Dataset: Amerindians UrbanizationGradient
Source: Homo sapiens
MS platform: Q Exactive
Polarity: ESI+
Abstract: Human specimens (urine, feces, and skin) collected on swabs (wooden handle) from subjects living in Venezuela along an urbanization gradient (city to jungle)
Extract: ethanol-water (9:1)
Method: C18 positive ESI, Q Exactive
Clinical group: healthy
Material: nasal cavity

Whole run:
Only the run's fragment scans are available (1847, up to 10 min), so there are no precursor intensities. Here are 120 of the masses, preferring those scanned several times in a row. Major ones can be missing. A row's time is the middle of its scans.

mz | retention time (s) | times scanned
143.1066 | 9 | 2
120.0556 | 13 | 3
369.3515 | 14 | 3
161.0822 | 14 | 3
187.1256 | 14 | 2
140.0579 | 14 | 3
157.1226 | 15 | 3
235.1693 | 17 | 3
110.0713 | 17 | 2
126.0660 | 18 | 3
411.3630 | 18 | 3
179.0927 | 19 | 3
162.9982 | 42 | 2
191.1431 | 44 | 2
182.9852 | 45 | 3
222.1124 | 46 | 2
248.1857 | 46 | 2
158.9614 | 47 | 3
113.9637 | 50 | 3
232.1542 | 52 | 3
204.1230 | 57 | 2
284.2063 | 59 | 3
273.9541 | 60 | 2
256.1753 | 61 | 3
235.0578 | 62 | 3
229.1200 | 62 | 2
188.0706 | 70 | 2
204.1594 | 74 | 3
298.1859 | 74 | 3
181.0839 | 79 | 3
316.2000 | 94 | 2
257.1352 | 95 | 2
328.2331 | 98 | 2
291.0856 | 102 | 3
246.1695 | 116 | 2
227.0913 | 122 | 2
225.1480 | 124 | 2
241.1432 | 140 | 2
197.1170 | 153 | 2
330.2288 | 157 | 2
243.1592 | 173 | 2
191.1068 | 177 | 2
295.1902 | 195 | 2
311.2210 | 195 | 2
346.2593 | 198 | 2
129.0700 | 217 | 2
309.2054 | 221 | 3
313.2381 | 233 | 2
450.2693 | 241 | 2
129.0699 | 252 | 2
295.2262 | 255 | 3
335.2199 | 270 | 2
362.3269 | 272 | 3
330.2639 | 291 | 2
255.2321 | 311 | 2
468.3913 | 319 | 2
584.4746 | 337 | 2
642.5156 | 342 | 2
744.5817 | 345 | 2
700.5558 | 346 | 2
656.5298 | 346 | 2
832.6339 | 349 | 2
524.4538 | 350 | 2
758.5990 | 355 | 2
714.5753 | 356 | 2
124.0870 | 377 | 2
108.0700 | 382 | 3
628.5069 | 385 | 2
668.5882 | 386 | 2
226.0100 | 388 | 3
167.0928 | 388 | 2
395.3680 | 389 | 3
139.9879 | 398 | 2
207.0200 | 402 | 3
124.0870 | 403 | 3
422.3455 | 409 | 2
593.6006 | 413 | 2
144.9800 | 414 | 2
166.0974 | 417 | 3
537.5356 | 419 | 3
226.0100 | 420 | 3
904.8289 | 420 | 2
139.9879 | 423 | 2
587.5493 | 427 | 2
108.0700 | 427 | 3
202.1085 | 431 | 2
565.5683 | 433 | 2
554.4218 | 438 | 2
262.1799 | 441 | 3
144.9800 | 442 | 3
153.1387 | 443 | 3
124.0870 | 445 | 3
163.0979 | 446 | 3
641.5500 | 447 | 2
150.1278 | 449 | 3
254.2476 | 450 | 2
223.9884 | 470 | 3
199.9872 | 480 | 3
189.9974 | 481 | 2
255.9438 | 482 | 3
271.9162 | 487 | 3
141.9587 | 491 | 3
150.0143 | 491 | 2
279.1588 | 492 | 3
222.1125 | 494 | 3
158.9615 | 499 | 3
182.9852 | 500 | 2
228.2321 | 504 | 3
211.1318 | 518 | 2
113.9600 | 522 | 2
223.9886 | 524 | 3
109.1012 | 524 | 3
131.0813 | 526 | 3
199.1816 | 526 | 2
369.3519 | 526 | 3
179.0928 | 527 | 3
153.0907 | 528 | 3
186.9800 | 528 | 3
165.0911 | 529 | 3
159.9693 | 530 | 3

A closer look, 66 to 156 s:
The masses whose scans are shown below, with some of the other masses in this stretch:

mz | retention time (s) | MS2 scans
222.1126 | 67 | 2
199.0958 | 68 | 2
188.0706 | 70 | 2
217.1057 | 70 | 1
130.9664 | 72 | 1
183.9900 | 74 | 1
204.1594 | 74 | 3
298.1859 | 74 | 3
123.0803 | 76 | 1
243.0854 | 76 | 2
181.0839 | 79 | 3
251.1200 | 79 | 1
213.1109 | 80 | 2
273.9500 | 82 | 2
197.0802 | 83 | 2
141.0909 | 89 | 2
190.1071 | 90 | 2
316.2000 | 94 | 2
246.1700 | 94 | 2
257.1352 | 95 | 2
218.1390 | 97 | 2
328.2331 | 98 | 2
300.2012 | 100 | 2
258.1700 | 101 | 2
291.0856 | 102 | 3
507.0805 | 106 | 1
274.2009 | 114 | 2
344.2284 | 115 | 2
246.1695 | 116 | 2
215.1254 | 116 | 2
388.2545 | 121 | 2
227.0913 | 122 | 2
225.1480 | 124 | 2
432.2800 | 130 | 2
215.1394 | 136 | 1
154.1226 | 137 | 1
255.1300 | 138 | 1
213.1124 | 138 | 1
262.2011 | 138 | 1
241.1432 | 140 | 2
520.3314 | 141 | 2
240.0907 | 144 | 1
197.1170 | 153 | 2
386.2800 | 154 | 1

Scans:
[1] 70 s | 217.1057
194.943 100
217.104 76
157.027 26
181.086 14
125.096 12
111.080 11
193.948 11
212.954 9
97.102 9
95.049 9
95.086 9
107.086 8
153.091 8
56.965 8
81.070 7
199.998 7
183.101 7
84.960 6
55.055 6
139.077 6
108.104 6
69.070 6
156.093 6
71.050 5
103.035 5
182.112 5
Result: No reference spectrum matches. No formula scored well. Mass differences fit 2 H2O to 181.086. Low-mass fragments fit 107.086 C8H11+, 97.102 C7H13+, 95.086 C7H11+, 95.049 C6H7O+, 81.070 C6H9+, 71.050 C4H7O+, 69.070 C5H9+, 55.055 C4H7+.

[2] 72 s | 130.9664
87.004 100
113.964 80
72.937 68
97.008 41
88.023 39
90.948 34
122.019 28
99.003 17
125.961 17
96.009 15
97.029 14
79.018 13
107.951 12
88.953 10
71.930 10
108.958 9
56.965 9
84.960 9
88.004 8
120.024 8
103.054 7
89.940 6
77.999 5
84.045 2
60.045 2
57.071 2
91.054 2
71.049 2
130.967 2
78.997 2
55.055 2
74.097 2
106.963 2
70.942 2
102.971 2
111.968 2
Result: Probably not a sample metabolite as such: iron adduct ion, FeC2H5NO2+. Estimated probability 0.97.

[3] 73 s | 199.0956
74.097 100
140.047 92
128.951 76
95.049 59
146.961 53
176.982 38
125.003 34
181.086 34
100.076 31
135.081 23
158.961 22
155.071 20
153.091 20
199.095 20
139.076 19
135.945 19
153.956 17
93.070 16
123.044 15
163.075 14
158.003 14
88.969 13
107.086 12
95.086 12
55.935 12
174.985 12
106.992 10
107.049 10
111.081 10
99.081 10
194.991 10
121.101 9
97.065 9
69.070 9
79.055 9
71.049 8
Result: Likely formula C10H14O4 ([M+H]+, ion C10H15O4+). Much of the strong signal is not assigned to this ion.

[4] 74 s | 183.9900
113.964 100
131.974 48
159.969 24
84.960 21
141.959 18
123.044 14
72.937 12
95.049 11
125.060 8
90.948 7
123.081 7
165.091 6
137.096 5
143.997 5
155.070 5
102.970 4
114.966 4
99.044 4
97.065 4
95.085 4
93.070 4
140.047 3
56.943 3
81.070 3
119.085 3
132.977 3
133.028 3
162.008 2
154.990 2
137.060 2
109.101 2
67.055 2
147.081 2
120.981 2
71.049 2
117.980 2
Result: Reads as inorganic or metal-containing ion. This scan alone may not settle the call. Estimated probability 0.74.

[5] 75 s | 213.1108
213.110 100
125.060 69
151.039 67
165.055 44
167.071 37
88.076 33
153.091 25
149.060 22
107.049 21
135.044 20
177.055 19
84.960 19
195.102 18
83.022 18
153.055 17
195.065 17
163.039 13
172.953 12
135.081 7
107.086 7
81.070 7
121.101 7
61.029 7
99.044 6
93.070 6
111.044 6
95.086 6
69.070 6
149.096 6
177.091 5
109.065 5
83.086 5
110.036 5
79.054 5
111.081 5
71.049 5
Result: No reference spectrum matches. No formula scored well. Mass differences fit H2O to 195.102, C2H4O2 to 153.091. Low-mass fragments fit 121.101 C9H13+, 107.086 C8H11+, 107.049 C7H7O+, 95.086 C7H11+, 93.070 C7H9+, 88.076 C4H10NO+, 83.086 C6H11+, 81.070 C6H9+, 79.054 C6H7+, 71.049 C4H7O+, 69.070 C5H9+, 61.029 C2H5O2+.

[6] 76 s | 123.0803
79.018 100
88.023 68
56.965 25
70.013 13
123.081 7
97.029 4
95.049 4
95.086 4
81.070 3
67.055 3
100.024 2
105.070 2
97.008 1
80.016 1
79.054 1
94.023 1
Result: Likely formula C8H10O ([M+H]+, ion C8H11O+). Much of the strong signal is not assigned to this ion.

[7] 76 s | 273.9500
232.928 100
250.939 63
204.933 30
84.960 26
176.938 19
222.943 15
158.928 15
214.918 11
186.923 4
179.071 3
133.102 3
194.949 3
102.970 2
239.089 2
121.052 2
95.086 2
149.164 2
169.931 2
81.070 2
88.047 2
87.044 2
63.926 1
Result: Reads as inorganic or metal-containing ion. Estimated probability 0.80.

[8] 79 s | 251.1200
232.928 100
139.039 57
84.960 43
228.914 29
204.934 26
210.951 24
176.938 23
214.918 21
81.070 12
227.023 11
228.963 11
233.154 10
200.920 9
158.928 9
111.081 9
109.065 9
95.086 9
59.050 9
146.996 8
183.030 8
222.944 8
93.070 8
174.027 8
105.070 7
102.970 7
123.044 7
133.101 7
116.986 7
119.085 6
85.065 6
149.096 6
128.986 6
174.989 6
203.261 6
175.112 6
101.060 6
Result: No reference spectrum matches. No formula scored well. Low-mass fragments fit 133.101 C10H13+, 119.085 C9H11+, 111.081 C7H11O+, 105.070 C8H9+, 95.086 C7H11+, 93.070 C7H9+, 81.070 C6H9+, 59.050 C3H7O+.

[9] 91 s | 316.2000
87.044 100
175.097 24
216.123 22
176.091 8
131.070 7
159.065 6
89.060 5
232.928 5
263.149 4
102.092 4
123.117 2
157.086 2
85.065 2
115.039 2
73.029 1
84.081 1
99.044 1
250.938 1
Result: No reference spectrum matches. No formula scored well. Low-mass fragments fit 89.060 C4H9O2+, 87.044 C4H7O2+.

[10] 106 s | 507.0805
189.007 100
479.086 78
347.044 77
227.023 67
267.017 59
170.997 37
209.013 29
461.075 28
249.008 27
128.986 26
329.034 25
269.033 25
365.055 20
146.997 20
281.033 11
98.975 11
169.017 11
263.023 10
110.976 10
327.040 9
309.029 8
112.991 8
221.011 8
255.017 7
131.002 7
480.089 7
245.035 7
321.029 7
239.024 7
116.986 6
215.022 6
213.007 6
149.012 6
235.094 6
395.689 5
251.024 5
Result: Reads as metal adduct ion. Estimated probability 0.75.

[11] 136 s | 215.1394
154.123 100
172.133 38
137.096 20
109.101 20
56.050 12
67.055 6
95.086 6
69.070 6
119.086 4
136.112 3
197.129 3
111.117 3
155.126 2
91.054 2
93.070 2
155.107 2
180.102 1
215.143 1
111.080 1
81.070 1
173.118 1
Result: Likely Dethiobiotin, CC1NC(=O)NC1CCCCCC(=O)O (C10H18N2O3, [M+H]+). Estimated probability 0.78.
Structure candidates for C10H18N2O3 [M+H]+, most likely first: Dethiobiotin, CC1NC(=O)NC1CCCCCC(=O)O (78%); none of these (22%)
Assigned peaks: 172.133 C9H18NO2+ loss of HNCO; 154.123 C9H16NO+ loss of CH3NO2; 137.096 C9H13O+ loss of CH6N2O2; 119.086 C9H11+; 109.101 C8H13+ loss of C2H6N2O3; 95.086 C7H11+ loss of C3H8N2O3; 69.070 C5H9+ loss of C5H10N2O3; 67.055 C5H7+ loss of C5H12N2O3; 56.050 C3H6N+ loss of C7H13NO3

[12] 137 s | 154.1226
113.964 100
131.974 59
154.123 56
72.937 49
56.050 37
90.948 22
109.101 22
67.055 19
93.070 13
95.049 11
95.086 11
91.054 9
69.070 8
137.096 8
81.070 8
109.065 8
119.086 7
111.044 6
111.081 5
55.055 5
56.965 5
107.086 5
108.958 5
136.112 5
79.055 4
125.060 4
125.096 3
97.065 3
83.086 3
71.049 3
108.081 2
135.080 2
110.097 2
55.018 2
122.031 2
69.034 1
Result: Ion formula C9H16NO+; adduct and structure open. Much of the strong signal is not assigned to this ion.

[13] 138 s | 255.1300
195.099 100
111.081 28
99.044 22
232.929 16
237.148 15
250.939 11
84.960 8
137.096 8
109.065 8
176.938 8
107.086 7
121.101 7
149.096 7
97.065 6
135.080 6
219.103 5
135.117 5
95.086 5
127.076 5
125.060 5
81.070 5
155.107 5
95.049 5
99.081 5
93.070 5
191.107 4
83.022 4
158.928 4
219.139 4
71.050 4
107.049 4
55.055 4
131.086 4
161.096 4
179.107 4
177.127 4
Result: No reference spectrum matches. No formula scored well. Low-mass fragments fit 95.086 C7H11+, 81.070 C6H9+.

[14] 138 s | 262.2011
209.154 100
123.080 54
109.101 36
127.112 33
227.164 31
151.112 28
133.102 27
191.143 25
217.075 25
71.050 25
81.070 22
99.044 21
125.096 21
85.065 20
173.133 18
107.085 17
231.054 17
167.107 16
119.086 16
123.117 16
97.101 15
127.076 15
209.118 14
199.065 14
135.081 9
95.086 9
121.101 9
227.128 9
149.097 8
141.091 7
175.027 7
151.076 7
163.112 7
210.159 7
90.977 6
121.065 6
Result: Likely formula C13H24O4 ([M+NH4]+, ion C13H28NO4+). Estimated probability 0.89.
Assigned peaks: 227.164 C13H23O3+ loss of H2O + NH3; 209.154 C13H21O2+ loss of 2 H2O + NH3; 191.143 C13H19O+; 173.133 C13H17+; 167.107 C10H15O2+; 163.112 C11H15O+; 151.112 C10H15O+; 149.097 C10H13O+; 141.091 C8H13O2+; 135.081 C9H11O+; 133.102 C10H13+; 127.112 C8H15O+ loss of C5H13NO3; 127.076 C7H11O2+; 125.096 C8H13O+; 123.117 C9H15+; 123.080 C8H11O+; 121.101 C9H13+; 121.065 C8H9O+; 119.086 C9H11+; 109.101 C8H13+; 107.085 C8H11+; 99.044 C5H7O2+; 97.101 C7H13+ loss of C6H15NO4; 95.086 C7H11+; 85.065 C5H9O+ loss of C8H19NO3; 81.070 C6H9+; 71.050 C4H7O+ loss of C9H21NO3

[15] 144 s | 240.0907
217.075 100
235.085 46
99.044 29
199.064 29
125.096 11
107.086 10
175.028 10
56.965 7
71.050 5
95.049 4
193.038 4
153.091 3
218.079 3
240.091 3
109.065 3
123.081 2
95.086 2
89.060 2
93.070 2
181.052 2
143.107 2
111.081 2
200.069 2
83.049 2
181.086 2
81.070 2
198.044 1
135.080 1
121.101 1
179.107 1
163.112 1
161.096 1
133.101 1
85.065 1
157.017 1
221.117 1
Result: Reads as metal adduct ion. Estimated probability 0.56.

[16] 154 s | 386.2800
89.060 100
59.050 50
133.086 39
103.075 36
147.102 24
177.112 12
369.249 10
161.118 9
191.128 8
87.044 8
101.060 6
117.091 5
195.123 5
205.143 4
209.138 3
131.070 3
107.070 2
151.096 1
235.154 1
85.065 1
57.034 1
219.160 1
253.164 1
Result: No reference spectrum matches. No formula scored well. Low-mass fragments fit 161.118 C8H17O3+, 89.060 C4H9O2+, 87.044 C4H7O2+, 59.050 C3H7O+. Often a marker: 89.060 (polyethylene glycol unit); isomers are possible.

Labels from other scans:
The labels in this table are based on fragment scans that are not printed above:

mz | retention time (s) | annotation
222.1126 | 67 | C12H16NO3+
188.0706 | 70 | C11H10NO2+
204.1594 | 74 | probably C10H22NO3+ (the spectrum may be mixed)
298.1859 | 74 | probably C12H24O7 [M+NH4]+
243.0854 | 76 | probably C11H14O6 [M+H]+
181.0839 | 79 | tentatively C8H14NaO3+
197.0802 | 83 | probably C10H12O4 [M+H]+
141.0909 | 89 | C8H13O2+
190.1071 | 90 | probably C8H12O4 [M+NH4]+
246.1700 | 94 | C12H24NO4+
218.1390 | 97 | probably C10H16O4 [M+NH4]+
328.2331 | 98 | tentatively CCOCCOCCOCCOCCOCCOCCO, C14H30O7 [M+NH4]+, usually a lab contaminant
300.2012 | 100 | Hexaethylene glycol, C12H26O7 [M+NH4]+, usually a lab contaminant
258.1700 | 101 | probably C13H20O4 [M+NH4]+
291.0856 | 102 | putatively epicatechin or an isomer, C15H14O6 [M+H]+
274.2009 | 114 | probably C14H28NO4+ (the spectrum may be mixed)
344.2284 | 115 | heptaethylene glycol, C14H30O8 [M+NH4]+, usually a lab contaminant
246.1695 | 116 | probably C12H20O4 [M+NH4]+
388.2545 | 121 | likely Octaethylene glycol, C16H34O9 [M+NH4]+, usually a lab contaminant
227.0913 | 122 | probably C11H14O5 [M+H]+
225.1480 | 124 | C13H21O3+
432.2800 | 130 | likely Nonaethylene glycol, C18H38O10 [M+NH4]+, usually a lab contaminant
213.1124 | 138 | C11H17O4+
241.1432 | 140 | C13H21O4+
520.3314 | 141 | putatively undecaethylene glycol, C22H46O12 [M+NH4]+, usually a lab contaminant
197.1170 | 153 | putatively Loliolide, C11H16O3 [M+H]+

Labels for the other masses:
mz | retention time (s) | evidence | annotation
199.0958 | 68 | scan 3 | probably C10H14O4 [M+H]+ (the spectrum may be mixed)
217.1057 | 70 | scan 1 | unknown
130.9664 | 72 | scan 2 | probably an iron adduct ion
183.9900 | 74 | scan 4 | probably an inorganic or metal-containing ion
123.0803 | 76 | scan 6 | probably C8H10O [M+H]+ (the spectrum may be mixed)
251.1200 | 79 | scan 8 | unknown
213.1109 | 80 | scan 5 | unknown
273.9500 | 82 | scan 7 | probably an inorganic or metal-containing ion
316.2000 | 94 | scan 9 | unknown
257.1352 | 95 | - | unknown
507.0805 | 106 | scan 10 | probably a metal adduct ion
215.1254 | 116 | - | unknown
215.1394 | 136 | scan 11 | likely Dethiobiotin, C10H18N2O3 [M+H]+
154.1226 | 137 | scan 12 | probably C9H16NO+ (the spectrum may be mixed)
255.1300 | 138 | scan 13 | unknown
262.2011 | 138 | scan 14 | probably C13H24O4 [M+NH4]+
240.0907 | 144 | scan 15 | probably a metal adduct ion
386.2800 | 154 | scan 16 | unknown